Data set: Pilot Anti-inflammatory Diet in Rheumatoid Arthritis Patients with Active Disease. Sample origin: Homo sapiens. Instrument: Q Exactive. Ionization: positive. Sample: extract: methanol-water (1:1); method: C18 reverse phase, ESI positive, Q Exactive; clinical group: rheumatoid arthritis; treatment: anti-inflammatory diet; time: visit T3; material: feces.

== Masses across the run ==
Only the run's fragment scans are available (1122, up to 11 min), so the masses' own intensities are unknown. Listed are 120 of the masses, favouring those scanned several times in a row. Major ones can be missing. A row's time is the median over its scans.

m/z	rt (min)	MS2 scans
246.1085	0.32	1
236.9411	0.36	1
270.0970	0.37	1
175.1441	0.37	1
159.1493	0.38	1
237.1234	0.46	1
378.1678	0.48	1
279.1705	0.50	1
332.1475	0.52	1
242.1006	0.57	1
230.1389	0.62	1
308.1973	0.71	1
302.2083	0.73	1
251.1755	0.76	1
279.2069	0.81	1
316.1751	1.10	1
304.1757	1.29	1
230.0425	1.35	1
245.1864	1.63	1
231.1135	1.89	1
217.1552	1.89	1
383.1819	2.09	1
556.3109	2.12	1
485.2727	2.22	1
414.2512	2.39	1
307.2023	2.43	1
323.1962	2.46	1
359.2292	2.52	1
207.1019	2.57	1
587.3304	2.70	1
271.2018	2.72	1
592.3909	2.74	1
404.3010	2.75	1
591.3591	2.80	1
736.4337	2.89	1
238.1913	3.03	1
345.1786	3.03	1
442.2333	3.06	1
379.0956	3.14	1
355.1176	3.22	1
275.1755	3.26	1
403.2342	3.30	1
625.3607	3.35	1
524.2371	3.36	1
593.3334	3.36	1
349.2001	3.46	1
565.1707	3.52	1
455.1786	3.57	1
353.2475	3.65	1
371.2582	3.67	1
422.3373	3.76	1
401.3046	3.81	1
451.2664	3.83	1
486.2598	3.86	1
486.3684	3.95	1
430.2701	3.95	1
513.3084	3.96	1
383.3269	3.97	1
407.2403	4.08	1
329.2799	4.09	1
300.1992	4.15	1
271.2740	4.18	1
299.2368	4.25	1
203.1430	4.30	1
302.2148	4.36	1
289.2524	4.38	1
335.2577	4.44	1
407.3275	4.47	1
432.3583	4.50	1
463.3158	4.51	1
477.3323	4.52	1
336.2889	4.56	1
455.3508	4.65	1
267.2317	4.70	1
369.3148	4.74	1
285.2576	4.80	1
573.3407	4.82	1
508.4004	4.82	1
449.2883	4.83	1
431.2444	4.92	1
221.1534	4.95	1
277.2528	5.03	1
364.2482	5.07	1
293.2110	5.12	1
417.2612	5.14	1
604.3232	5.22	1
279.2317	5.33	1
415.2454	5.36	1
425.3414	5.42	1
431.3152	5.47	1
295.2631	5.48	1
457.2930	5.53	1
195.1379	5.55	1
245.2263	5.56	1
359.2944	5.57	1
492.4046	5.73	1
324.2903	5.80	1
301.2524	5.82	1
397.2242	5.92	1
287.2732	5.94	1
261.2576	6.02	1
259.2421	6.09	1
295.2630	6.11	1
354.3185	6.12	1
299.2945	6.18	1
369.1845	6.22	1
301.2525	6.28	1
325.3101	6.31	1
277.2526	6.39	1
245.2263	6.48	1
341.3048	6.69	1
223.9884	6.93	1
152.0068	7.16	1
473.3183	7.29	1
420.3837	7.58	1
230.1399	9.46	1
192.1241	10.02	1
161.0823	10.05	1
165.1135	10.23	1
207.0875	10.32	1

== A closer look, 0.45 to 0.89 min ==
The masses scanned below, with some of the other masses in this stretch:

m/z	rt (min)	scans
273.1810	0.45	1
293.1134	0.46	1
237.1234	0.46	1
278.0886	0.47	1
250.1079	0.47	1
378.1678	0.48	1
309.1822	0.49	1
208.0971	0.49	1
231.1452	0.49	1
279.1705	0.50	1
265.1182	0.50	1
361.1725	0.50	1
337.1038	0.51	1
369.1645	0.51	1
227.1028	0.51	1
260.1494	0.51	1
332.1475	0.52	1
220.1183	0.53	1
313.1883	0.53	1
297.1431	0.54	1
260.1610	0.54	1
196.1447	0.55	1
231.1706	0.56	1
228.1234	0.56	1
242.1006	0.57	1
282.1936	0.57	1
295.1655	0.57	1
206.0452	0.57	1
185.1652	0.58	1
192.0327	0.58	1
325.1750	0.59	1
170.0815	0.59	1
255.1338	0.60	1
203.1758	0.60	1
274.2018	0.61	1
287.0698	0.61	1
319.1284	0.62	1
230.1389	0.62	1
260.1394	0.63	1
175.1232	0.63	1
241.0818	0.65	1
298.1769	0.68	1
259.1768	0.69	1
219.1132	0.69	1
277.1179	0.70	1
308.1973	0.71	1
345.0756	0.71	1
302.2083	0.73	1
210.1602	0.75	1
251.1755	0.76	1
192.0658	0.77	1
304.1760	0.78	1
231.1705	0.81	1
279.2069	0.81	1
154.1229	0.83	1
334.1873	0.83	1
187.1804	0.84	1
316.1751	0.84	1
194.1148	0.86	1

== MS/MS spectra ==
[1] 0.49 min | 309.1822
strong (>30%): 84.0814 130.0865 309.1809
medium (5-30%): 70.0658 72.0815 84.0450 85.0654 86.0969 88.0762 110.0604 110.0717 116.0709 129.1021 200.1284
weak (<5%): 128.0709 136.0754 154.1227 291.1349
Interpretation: Ion formula probably C16H25N2O4+.
Annotated peaks:
  70.0658 C4H8N+
  72.0815 C4H10N+
  84.0450 C4H6NO+
  84.0814 C5H10N+
  85.0654 C5H9O+
  86.0969 C5H12N+
  88.0762 C4H10NO+
  110.0604 C6H8NO+ (loss of C10H17NO3)
  116.0709 C5H10NO2+ (loss of C11H15NO2)
  128.0709 C6H10NO2+ (loss of C10H15NO2)
  129.1021 C6H13N2O+ (loss of C10H12O3)
  130.0865 C6H12NO2+ (loss of C10H13NO2)
  136.0754 C8H10NO+ (loss of C8H15NO3)
  154.1227 C9H16NO+ (loss of C7H9NO3)
  200.1284 C10H18NO3+ (loss of C6H7NO)
  309.1809 C16H25N2O4+ (precursor)

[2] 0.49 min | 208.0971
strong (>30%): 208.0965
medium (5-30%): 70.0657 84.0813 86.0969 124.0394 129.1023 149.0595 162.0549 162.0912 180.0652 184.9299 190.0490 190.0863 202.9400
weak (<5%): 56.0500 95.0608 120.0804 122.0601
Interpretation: Ion formula C11H14NO3+; adduct and structure open.
Annotated peaks:
  56.0500 C3H6N+ (loss of C8H8O3)
  70.0657 C4H8N+ (loss of C7H6O3)
  84.0813 C5H10N+ (loss of C6H4O3)
  120.0804 C8H10N+ (loss of C3H4O3)
  122.0601 C7H8NO+ (loss of C4H6O2)
  124.0394 C6H6NO2+ (loss of C5H8O)
  149.0595 C9H9O2+ (loss of C2H5NO)
  162.0549 C9H8NO2+ (loss of C2H6O)
  162.0912 C10H12NO+ (loss of CH2O2)
  180.0652 C9H10NO3+ (loss of C2H4)
  190.0863 C11H12NO2+ (loss of H2O)
  208.0965 C11H14NO3+ (precursor)
Chance of each structure for C11H13NO3 [M+H]+:
  N-(4-hydroxyphenyl)-4-oxopentanamide, CC(=O)CCC(=O)Nc1ccc(O)cc1 6%
  N-(2-hydroxyphenyl)-4-oxopentanamide, CC(=O)CCC(=O)Nc1ccccc1O 4%
  something else 90%

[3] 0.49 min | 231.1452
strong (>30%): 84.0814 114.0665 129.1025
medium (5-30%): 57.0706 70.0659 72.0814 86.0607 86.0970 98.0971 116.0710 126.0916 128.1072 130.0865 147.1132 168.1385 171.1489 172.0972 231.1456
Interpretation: Likely formula C9H18N4O3 ([M+H]+, ion C9H19N4O3+). Class: Carboxylic acids and derivatives.
Annotated peaks:
  57.0706 C4H9+ (loss of C5H10N4O3)
  70.0659 C4H8N+ (loss of C5H11N3O3)
  72.0814 C4H10N+ (loss of C5H9N3O3)
  84.0814 C5H10N+ (loss of C4H9N3O3)
  86.0607 C4H8NO+ (loss of C5H11N3O2)
  86.0970 C5H12N+ (loss of C4H7N3O3)
  98.0971 C6H12N+ (loss of C3H7N3O3)
  114.0665 C4H8N3O+ (loss of C5H11NO2)
  126.0916 C7H12NO+ (loss of C2H7N3O2)
  128.1072 C7H14NO+ (loss of C2H5N3O2)
  129.1025 C6H13N2O+ (loss of C3H6N2O2)
  130.0865 C6H12NO2+ (loss of C3H7N3O)
  147.1132 C6H15N2O2+ (loss of C3H4N2O)
  172.0972 C8H14NO3+ (loss of CH5N3)
  231.1456 C9H19N4O3+ (precursor)
Chance of each structure for C9H18N4O3 [M+H]+:
  CC(C)C(NC(=O)CN(C)C(=N)N)C(=O)O 19%
  CC(NC(=N)N)C(=O)NC(C(=O)O)C(C)C (in silico) 5%
  something else 76%

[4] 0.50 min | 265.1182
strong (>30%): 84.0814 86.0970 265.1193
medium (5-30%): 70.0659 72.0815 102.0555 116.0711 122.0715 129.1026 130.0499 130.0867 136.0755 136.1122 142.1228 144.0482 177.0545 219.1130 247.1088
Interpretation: Ion formula C13H17N2O4+; adduct and structure open. Class: Carboxylic acids and derivatives.
Annotated peaks:
  70.0659 C4H8N+ (loss of C9H9NO4)
  72.0815 C4H10N+ (loss of C9H7NO4)
  84.0814 C5H10N+ (loss of C8H7NO4)
  86.0970 C5H12N+ (loss of C8H5NO4)
  102.0555 C4H8NO2+ (loss of C9H9NO2)
  116.0711 C5H10NO2+ (loss of C8H7NO2)
  129.1026 C6H13N2O+ (loss of C7H4O3)
  130.0499 C5H8NO3+ (loss of C8H9NO)
  130.0867 C6H12NO2+ (loss of C7H5NO2)
  136.0755 C8H10NO+ (loss of C5H7NO3)
  136.1122 C9H14N+ (loss of C4H3NO4)
  177.0545 C10H9O3+ (loss of C3H8N2O)
  219.1130 C12H15N2O2+ (loss of CH2O2)
  247.1088 C13H15N2O3+ (loss of H2O)
  265.1193 C13H17N2O4+ (precursor)

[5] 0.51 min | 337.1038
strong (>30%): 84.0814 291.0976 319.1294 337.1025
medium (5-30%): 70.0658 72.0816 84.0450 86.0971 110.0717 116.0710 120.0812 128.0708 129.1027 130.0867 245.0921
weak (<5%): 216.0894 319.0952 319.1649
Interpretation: Ion formula probably C15H17N2O7+.
Annotated peaks:
  70.0658 C4H8N+
  72.0816 C4H10N+
  84.0450 C4H6NO+
  84.0814 C5H10N+
  86.0971 C5H12N+
  116.0710 C5H10NO2+
  120.0812 C8H10N+
  128.0708 C6H10NO2+
  130.0867 C6H12NO2+
  245.0921 C13H13N2O3+ (loss of C2H4O4)
  291.0976 C14H15N2O5+ (loss of CH2O2)
  337.1025 C15H17N2O7+ (precursor)

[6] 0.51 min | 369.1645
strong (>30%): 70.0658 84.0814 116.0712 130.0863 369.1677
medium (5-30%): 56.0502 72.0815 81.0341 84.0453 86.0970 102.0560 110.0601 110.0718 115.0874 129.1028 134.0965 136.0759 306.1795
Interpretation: By mass alone: 136.0759 C8H10NO+, 134.0965 C9H12N+, 129.1028 C6H13N2O+, 116.0712 C5H10NO2+, 115.0874 C5H11N2O+, 110.0718 C5H8N3+, 110.0601 C6H8NO+, 86.0970 C5H12N+, 84.0814 C5H10N+, 84.0453 C4H6NO+, 81.0341 C5H5O+, 72.0815 C4H10N+, 70.0658 C4H8N+, 56.0502 C3H6N+. Tentative formulas, best first: C17H25N2O7+ 0.11. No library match.

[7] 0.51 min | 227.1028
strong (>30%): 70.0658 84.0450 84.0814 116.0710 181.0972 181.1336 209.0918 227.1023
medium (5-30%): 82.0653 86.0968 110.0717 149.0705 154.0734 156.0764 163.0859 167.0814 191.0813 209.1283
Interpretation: Ion formula C10H15N2O4+; adduct and structure open. Class: Carboxylic acids and derivatives.
Annotated peaks:
  70.0658 C4H8N+ (loss of C6H7NO4)
  82.0653 C5H8N+ (loss of C5H7NO4)
  84.0450 C4H6NO+ (loss of C6H9NO3)
  84.0814 C5H10N+ (loss of C5H5NO4)
  86.0968 C5H12N+ (loss of C5H3NO4)
  116.0710 C5H10NO2+ (loss of C5H5NO2)
  149.0705 C8H9N2O+ (loss of C2H6O3)
  167.0814 C8H11N2O2+ (loss of C2H4O2)
  181.0972 C9H13N2O2+ (loss of CH2O2)
  191.0813 C10H11N2O2+ (loss of 2 H2O)
  209.0918 C10H13N2O3+ (loss of H2O)
  227.1023 C10H15N2O4+ (precursor)

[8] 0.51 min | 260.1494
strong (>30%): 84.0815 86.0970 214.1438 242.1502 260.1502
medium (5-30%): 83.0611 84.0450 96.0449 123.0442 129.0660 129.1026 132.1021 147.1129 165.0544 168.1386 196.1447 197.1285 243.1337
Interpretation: Ion formula probably C12H22NO5+. Class: Carboxylic acids and derivatives.
Annotated peaks:
  84.0450 C4H6NO+ (loss of C8H16O4)
  84.0815 C5H10N+ (loss of C7H12O5)
  86.0970 C5H12N+ (loss of C7H10O5)
  96.0449 C5H6NO+ (loss of C7H16O4)
  123.0442 C7H7O2+
  132.1021 C6H14NO2+ (loss of C6H8O3)
  165.0544 C9H9O3+
  168.1386 C10H18NO+ (loss of C2H4O4)
  214.1438 C11H20NO3+ (loss of CH2O2)
  260.1502 C12H22NO5+ (precursor)

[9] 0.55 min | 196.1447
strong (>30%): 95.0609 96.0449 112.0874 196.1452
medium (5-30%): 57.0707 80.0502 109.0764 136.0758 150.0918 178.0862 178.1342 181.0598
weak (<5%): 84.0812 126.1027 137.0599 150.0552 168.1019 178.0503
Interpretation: Ion formula C10H18N3O+; adduct and structure open. Class: Fatty Acyls.
Annotated peaks:
  57.0707 C4H9+ (loss of C6H9N3O)
  80.0502 C5H6N+ (loss of C5H12N2O)
  95.0609 C5H7N2+ (loss of C5H11NO)
  96.0449 C5H6NO+ (loss of C5H12N2)
  109.0764 C6H9N2+ (loss of C4H9NO)
  112.0874 C5H10N3+ (loss of C5H8O)
  126.1027 C6H12N3+ (loss of C4H6O)
  136.0758 C8H10NO+ (loss of C2H8N2)
  150.0918 C9H12NO+ (loss of CH6N2)
  178.1342 C10H16N3+ (loss of H2O)
  196.1452 C10H18N3O+ (precursor)

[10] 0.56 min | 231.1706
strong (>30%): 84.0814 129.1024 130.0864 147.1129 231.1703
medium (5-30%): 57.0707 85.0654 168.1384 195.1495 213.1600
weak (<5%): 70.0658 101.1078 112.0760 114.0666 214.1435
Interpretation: Likely formula C11H22N2O3 ([M+H]+, ion C11H23N2O3+). Class: Carboxylic acids and derivatives.
Annotated peaks:
  57.0707 C4H9+ (loss of C7H14N2O3)
  84.0814 C5H10N+ (loss of C6H13NO3)
  85.0654 C5H9O+ (loss of C6H14N2O2)
  129.1024 C6H13N2O+ (loss of C5H10O2)
  130.0864 C6H12NO2+ (loss of C5H11NO)
  147.1129 C6H15N2O2+ (loss of C5H8O)
  168.1384 C10H18NO+ (loss of CH5NO2)
  195.1495 C11H19N2O+ (loss of 2 H2O)
  213.1600 C11H21N2O2+ (loss of H2O)
  214.1435 C11H20NO3+ (loss of NH3)
  231.1703 C11H23N2O3+ (precursor)
Chance of each structure for C11H22N2O3 [M+H]+:
  6-amino-2-(3-methylbutanoylamino)hexanoic acid, CC(C)CC(=O)NC(CCCCN)C(=O)O 12%
  Lys-C5:0, CCCCC(=O)NC(CCCCN)C(=O)O (in silico) 12%
  2-amino-6-(pentanoylamino)hexanoic acid, CCCCC(=O)NCCCCC(N)C(=O)O (in silico) 3%
  something else 73%

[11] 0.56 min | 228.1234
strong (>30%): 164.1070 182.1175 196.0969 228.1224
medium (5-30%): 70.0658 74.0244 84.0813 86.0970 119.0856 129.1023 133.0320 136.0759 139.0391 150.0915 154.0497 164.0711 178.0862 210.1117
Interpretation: Likely formula C11H17NO4 ([M+H]+, ion C11H18NO4+). Class: Carboxylic acids and derivatives.
Annotated peaks:
  70.0658 C4H8N+ (loss of C7H10O4)
  74.0244 C2H4NO2+ (loss of C9H14O2)
  84.0813 C5H10N+ (loss of C6H8O4)
  86.0970 C5H12N+ (loss of C6H6O4)
  119.0856 C9H11+ (loss of C2H7NO4)
  136.0759 C8H10NO+ (loss of C3H8O3)
  139.0391 C7H7O3+ (loss of C4H11NO)
  150.0915 C9H12NO+ (loss of C2H6O3)
  154.0497 C7H8NO3+ (loss of C4H10O)
  164.0711 C9H10NO2+
  164.1070 C10H14NO+ (loss of CH2O2 + H2O)
  178.0862 C10H12NO2+
  182.1175 C10H16NO2+ (loss of CH2O2)
  196.0969 C10H14NO3+ (loss of CH4O)
  228.1224 C11H18NO4+ (precursor)

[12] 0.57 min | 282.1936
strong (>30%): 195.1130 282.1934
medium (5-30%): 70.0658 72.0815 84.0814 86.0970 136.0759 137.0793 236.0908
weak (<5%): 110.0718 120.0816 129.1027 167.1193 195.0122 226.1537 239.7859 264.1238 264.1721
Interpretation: By mass alone: 129.1027 C6H13N2O+, 120.0816 C8H10N+, 110.0718 C5H8N3+, 86.0970 C5H12N+, 84.0814 C5H10N+, 72.0815 C4H10N+, 70.0658 C4H8N+. Formula: undetermined. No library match.

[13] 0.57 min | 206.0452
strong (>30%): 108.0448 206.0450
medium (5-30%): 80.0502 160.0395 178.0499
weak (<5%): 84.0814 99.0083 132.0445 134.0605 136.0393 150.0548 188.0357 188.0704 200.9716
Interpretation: Ion formula C10H8NO4+; adduct and structure open.
Annotated peaks:
  108.0448 C6H6NO+ (loss of C4H2O3)
  160.0395 C9H6NO2+ (loss of CH2O2)
  178.0499 C9H8NO3+ (loss of CO)
  206.0450 C10H8NO4+ (precursor)

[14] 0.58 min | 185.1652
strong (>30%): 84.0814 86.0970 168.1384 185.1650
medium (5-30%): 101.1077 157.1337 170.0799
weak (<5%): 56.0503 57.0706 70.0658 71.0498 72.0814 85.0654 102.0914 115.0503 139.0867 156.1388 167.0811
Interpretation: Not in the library, but it fragments like C5:0 Cadaverine (CCCCC(=O)NCCCCCN) offset by -2.0157 = -H2. Ion C10H21N2O+, neutral C10H20N2O. The scaffold is a hypothesis.
Annotated peaks:
  57.0706 C4H9+ (loss of C6H12N2O)
  84.0814 C5H10N+ (loss of C5H11NO)
  85.0654 C5H9O+ (loss of C5H12N2)
  86.0970 C5H12N+ (loss of C5H9NO)
  101.1077 C5H13N2+ (loss of C5H8O)
  102.0914 C5H12NO+ (loss of C5H9N)
  168.1384 C10H18NO+ (loss of NH3)
  185.1650 C10H21N2O+ (precursor)

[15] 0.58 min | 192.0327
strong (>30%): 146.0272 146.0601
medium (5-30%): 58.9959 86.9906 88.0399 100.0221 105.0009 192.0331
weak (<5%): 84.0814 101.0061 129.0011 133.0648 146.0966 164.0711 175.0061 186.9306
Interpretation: Likely formula C6H9NO4S ([M+H]+, ion C6H10NO4S+). Class: Carboxylic acids and derivatives.
Annotated peaks:
  58.9959 C2H3S+ (loss of C4H7NO4)
  84.0814 C5H10N+ (loss of CO4S)
  86.9906 C3H3OS+ (loss of C3H7NO3)
  88.0399 C3H6NO2+ (loss of C3H4O2S)
  100.0221 C4H6NS+ (loss of C2H4O4)
  105.0009 C3H5O2S+ (loss of C3H5NO2)
  146.0272 C5H8NO2S+ (loss of CH2O2)
  192.0331 C6H10NO4S+ (precursor)
Chance of each structure for C6H9NO4S [M+H]+:
  2-methyl-1,3-thiazolidine-2,4-dicarboxylic acid, CC1(C(=O)O)NC(C(=O)O)CS1 50%
  2-(carboxymethyl)-1,3-thiazolidine-4-carboxylic acid, O=C(O)CC1NC(C(=O)O)CS1 8%
  2-methyl-1,3-thiazolidine-2,5-dicarboxylic acid, CC1(C(=O)O)NCC(C(=O)O)S1 5%
  thiomorpholine-3,5-dicarboxylic acid, O=C(O)C1CSCC(C(=O)O)N1 4%
  something else 33%

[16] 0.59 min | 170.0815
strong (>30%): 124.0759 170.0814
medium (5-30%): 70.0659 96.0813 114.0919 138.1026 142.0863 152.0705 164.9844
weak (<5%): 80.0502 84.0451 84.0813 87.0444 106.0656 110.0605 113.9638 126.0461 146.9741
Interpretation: Ion formula C8H12NO3+; adduct and structure open.
Annotated peaks:
  70.0659 C4H8N+ (loss of C4H4O3)
  80.0502 C5H6N+ (loss of C3H6O3)
  84.0451 C4H6NO+ (loss of C4H6O2)
  84.0813 C5H10N+ (loss of C3H2O3)
  87.0444 C4H7O2+ (loss of C4H5NO)
  96.0813 C6H10N+ (loss of C2H2O3)
  106.0656 C7H8N+ (loss of CH2O2 + H2O)
  110.0605 C6H8NO+ (loss of C2H4O2)
  114.0919 C6H12NO+ (loss of C2O2)
  124.0759 C7H10NO+ (loss of CH2O2)
  142.0863 C7H12NO2+ (loss of CO)
  152.0705 C8H10NO2+ (loss of H2O)
  170.0814 C8H12NO3+ (precursor)

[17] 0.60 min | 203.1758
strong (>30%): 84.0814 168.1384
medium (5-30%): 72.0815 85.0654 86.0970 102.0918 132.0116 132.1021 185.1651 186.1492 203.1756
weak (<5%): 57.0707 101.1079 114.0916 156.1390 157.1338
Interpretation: Ion formula C10H23N2O2+; adduct and structure open.
Annotated peaks:
  57.0707 C4H9+ (loss of C6H14N2O2)
  72.0815 C4H10N+ (loss of C6H13NO2)
  84.0814 C5H10N+ (loss of C5H13NO2)
  85.0654 C5H9O+ (loss of C5H14N2O)
  86.0970 C5H12N+ (loss of C5H11NO2)
  102.0918 C5H12NO+ (loss of C5H11NO)
  114.0916 C6H12NO+ (loss of C4H11NO)
  132.1021 C6H14NO2+ (loss of C4H9N)
  168.1384 C10H18NO+ (loss of H2O + NH3)
  185.1651 C10H21N2O+ (loss of H2O)
  186.1492 C10H20NO2+ (loss of NH3)
  203.1756 C10H23N2O2+ (precursor)

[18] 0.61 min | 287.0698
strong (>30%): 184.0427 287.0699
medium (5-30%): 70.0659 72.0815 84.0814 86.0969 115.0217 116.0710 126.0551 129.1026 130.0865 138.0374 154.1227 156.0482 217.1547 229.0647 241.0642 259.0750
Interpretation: Ion formula C11H15N2O5S+; adduct and structure open.
Annotated peaks:
  70.0659 C4H8N+
  72.0815 C4H10N+
  84.0814 C5H10N+
  86.0969 C5H12N+
  115.0217 C5H7OS+ (loss of C6H8N2O4)
  116.0710 C5H10NO2+ (loss of C6H5NO3S)
  126.0551 C6H8NO2+ (loss of C5H7NO3S)
  130.0865 C6H12NO2+ (loss of C5H3NO3S)
  138.0374 C7H8NS+ (loss of C4H7NO5)
  156.0482 C7H10NOS+ (loss of C4H5NO4)
  184.0427 C8H10NO2S+ (loss of C3H5NO3)
  229.0647 C9H13N2O3S+ (loss of C2H2O2)
  241.0642 C10H13N2O3S+ (loss of CH2O2)
  259.0750 C10H15N2O4S+ (loss of CO)
  287.0699 C11H15N2O5S+ (precursor)

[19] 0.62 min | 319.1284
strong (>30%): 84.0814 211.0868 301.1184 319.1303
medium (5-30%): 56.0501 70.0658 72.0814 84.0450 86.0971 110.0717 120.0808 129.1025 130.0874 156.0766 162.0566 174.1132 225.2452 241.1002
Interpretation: Likely formula C16H18N2O5 ([M+H]+, ion C16H19N2O5+).
Annotated peaks:
  56.0501 C3H6N+
  70.0658 C4H8N+
  72.0814 C4H10N+
  84.0450 C4H6NO+
  84.0814 C5H10N+
  86.0971 C5H12N+
  120.0808 C8H10N+ (loss of C8H9NO5)
  129.1025 C6H13N2O+ (loss of C10H6O4)
  130.0874 C6H12NO2+ (loss of C10H7NO3)
  211.0868 C13H11N2O+ (loss of C3H8O4)
  301.1184 C16H17N2O4+ (loss of H2O)
  319.1303 C16H19N2O5+ (precursor)
Chance of each structure for C16H18N2O5 [M+H]+:
  1-(9H-pyrido[3,4-b]indol-1-yl)pentane-1,2,3,4,5-pentol, OCC(O)C(O)C(O)C(O)c1nccc2c1[nH]c1ccccc12 (in silico) 11%
  OCc1cc2c([nH]c3ccccc32)c(C(O)C(O)C(O)CO)n1 6%
  1-(1H-perimidin-2-yl)pentane-1,2,3,4,5-pentol, OCC(O)C(O)C(O)C(O)C1=Nc2cccc3cccc(c23)N1 4%
  something else 79%

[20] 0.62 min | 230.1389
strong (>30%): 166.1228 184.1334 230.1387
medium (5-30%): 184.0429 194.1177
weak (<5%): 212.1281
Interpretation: Likely formula C11H19NO4 ([M+H]+, ion C11H20NO4+).
Annotated peaks:
  166.1228 C10H16NO+ (loss of CH2O2 + H2O)
  184.1334 C10H18NO2+ (loss of CH2O2)
  194.1177 C11H16NO2+ (loss of 2 H2O)
  230.1387 C11H20NO4+ (precursor)
Chance of each structure for C11H19NO4 [M+H]+:
  1-(5-carboxypentyl)pyrrolidine-2-carboxylic acid, O=C(O)CCCCCN1CCCC1C(=O)O 24%
  CC(C)CC(C(=O)O)N1CCCC1C(=O)O 13%
  O=C(O)CCCC(NC1CCCC1)C(=O)O 5%
  C=CCCCNC(CCCC(=O)O)C(=O)O (in silico) 3%
  something else 55%

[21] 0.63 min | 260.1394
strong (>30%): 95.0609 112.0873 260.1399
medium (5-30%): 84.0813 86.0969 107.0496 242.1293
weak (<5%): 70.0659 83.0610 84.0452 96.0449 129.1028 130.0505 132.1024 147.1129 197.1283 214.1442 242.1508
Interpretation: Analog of FA 9:4 amide of histamine; mass difference +15.9949, +O. So [M+H]+ of C14H17N3O2. The link is tentative.
Annotated peaks:
  70.0659 C4H8N+ (loss of C10H10N2O2)
  83.0610 C4H7N2+ (loss of C10H11NO2)
  84.0452 C4H6NO+ (loss of C10H12N2O)
  84.0813 C5H10N+ (loss of C9H8N2O2)
  86.0969 C5H12N+ (loss of C9H6N2O2)
  95.0609 C5H7N2+ (loss of C9H11NO2)
  107.0496 C7H7O+ (loss of C7H11N3O)
  112.0873 C5H10N3+ (loss of C9H8O2)
  132.1024 C6H14NO2+ (loss of C8H4N2)
  242.1293 C14H16N3O+ (loss of H2O)
  260.1399 C14H18N3O2+ (precursor)

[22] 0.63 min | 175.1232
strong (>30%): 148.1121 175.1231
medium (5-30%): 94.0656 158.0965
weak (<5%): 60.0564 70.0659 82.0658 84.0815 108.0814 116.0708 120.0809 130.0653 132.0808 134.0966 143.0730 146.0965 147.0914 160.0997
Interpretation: Ion formula C11H15N2+; adduct and structure open.
Annotated peaks:
  70.0659 C4H8N+ (loss of C7H7N)
  94.0656 C6H8N+ (loss of C5H7N)
  132.0808 C9H10N+ (loss of C2H5N)
  134.0966 C9H12N+ (loss of C2H3N)
  146.0965 C10H12N+ (loss of CH3N)
  148.1121 C10H14N+ (loss of HCN)
  158.0965 C11H12N+ (loss of NH3)
  175.1231 C11H15N2+ (precursor)

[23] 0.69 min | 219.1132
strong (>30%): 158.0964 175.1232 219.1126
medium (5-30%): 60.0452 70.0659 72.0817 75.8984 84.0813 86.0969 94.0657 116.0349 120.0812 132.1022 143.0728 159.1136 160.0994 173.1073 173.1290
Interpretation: Ion formula probably C12H15N2O2+.
Annotated peaks:
  60.0452 C2H6NO+ (loss of C10H9NO)
  70.0659 C4H8N+ (loss of C8H7NO2)
  72.0817 C4H10N+ (loss of C8H5NO2)
  84.0813 C5H10N+ (loss of C7H5NO2)
  94.0657 C6H8N+ (loss of C6H7NO2)
  120.0812 C8H10N+ (loss of C4H5NO2)
  143.0728 C10H9N+•
  158.0964 C11H12N+ (loss of CH3NO2)
  173.1073 C11H13N2+ (loss of CH2O2)
  175.1232 C11H15N2+ (loss of CO2)
  219.1126 C12H15N2O2+ (precursor)

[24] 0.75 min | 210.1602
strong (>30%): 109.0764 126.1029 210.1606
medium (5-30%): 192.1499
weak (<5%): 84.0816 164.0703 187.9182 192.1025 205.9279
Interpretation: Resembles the [M+H]+ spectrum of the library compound (CCCCC(=O)NCCc1c[nH]cn1, m/z 196.1444); the precursor differs by +CH2. Ion C11H20N3O+, neutral C11H19N3O. Likely change: one more CH2 (methylated form or homolog). The scaffold is a hypothesis.
Annotated peaks:
  84.0816 C5H10N+ (loss of C6H10N2O)
  109.0764 C6H9N2+ (loss of C5H11NO)
  126.1029 C6H12N3+ (loss of C5H8O)
  192.1499 C11H18N3+ (loss of H2O)
  210.1606 C11H20N3O+ (precursor)

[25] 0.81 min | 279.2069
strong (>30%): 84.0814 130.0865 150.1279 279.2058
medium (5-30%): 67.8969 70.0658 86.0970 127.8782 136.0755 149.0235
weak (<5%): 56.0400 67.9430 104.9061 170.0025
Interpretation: Ion formula C16H27N2O2+; adduct and structure open.
Annotated peaks:
  70.0658 C4H8N+
  84.0814 C5H10N+ (loss of C11H17NO2)
  86.0970 C5H12N+ (loss of C11H15NO2)
  130.0865 C6H12NO2+ (loss of C10H15N)
  136.0755 C8H10NO+ (loss of C8H17NO)
  150.1279 C10H16N+ (loss of C6H11NO2)
  279.2058 C16H27N2O2+ (precursor)

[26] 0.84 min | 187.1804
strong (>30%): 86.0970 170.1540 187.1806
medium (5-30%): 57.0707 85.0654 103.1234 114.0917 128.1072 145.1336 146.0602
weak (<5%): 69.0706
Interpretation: Likely formula C10H22N2O ([M+H]+, ion C10H23N2O+).
Annotated peaks:
  57.0707 C4H9+ (loss of C6H14N2O)
  85.0654 C5H9O+ (loss of C5H14N2)
  86.0970 C5H12N+ (loss of C5H11NO)
  103.1234 C5H15N2+ (loss of C5H8O)
  114.0917 C6H12NO+ (loss of C4H11N)
  128.1072 C7H14NO+ (loss of C3H9N)
  145.1336 C7H17N2O+ (loss of C3H6)
  170.1540 C10H20NO+ (loss of NH3)
  187.1806 C10H23N2O+ (precursor)
Chance of each structure for C10H22N2O [M+H]+:
  C5:0 Cadaverine, CCCCC(=O)NCCCCCN (in silico) 6%
  N-(5-aminopentyl)-3-methylbutanamide, CC(C)CC(=O)NCCCCCN (in silico) 5%
  something else 89%

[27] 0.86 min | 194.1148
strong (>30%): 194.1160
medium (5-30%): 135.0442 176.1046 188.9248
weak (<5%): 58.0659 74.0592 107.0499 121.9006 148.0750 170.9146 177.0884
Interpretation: [M+Na]+ of C9H17NO2, probably gabapentin, NCC1(CC(=O)O)CCCCC1.
Annotated peaks:
  58.0659 C3H8N+ (loss of C6H9NaO2)
  107.0499 C7H7O+
  176.1046 C9H15NNaO+ (loss of H2O)
  177.0884 C9H14NaO2+ (loss of NH3)
  194.1160 C9H17NNaO2+ (precursor)
Chance of each structure for C9H17NO2 [M+Na]+:
  gabapentin, NCC1(CC(=O)O)CCCCC1 83%
  something else 17%

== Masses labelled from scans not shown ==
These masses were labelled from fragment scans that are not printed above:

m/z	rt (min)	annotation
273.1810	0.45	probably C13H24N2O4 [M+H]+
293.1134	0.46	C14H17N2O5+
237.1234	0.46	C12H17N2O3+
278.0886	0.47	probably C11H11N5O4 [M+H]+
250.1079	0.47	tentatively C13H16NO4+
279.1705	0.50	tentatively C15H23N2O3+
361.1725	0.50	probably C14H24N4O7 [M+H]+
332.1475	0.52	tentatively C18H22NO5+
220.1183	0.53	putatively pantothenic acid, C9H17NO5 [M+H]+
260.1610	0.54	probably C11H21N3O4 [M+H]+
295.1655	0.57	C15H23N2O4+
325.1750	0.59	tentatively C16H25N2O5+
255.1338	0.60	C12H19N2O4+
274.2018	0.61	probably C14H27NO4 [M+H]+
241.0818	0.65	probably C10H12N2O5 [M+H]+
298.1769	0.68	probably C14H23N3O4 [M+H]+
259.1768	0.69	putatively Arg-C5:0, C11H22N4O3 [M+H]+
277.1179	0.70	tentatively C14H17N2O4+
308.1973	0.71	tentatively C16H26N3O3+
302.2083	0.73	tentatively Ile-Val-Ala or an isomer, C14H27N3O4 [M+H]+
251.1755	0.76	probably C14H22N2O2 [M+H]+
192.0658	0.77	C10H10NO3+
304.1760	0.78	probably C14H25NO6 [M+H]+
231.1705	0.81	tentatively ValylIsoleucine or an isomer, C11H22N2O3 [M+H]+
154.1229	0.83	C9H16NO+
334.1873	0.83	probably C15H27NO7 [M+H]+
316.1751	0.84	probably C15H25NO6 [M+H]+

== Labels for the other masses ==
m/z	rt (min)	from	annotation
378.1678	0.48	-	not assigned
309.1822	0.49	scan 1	tentatively C16H25N2O4+
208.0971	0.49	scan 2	C11H14NO3+
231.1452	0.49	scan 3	probably C9H18N4O3 [M+H]+
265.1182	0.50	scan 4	C13H17N2O4+
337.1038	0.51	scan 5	tentatively C15H17N2O7+
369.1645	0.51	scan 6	not assigned
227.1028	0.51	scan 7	C10H15N2O4+
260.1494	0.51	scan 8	tentatively C12H22NO5+
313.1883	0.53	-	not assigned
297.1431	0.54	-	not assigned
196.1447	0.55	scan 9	C10H18N3O+
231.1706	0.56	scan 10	probably C11H22N2O3 [M+H]+
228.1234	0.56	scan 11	probably C11H17NO4 [M+H]+
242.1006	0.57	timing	probably [M+Na]+ of the molecule that gives 220.1183 (putatively pantothenic acid)
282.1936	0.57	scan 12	not assigned
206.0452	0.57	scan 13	C10H8NO4+
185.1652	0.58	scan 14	C10H21N2O+
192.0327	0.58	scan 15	probably C6H9NO4S [M+H]+
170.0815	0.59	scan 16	C8H12NO3+
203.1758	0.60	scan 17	C10H23N2O2+
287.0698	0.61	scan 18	C11H15N2O5S+
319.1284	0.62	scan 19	probably C16H18N2O5 [M+H]+
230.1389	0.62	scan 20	probably C11H19NO4 [M+H]+
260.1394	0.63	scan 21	probably C14H17N3O2 [M+H]+
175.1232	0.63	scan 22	C11H15N2+
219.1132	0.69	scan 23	tentatively C12H15N2O2+
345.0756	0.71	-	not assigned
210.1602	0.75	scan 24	probably C11H19N3O [M+H]+
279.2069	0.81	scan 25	C16H27N2O2+
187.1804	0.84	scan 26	probably C10H22N2O [M+H]+
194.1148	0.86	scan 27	likely gabapentin, C9H17NO2 [M+Na]+

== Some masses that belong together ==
- At 0.53 min, 2 masses probably come from one molecule, putatively pantothenic acid (C9H17NO5): 220.1183 [M+H]+ and 242.1006 [M+Na]+.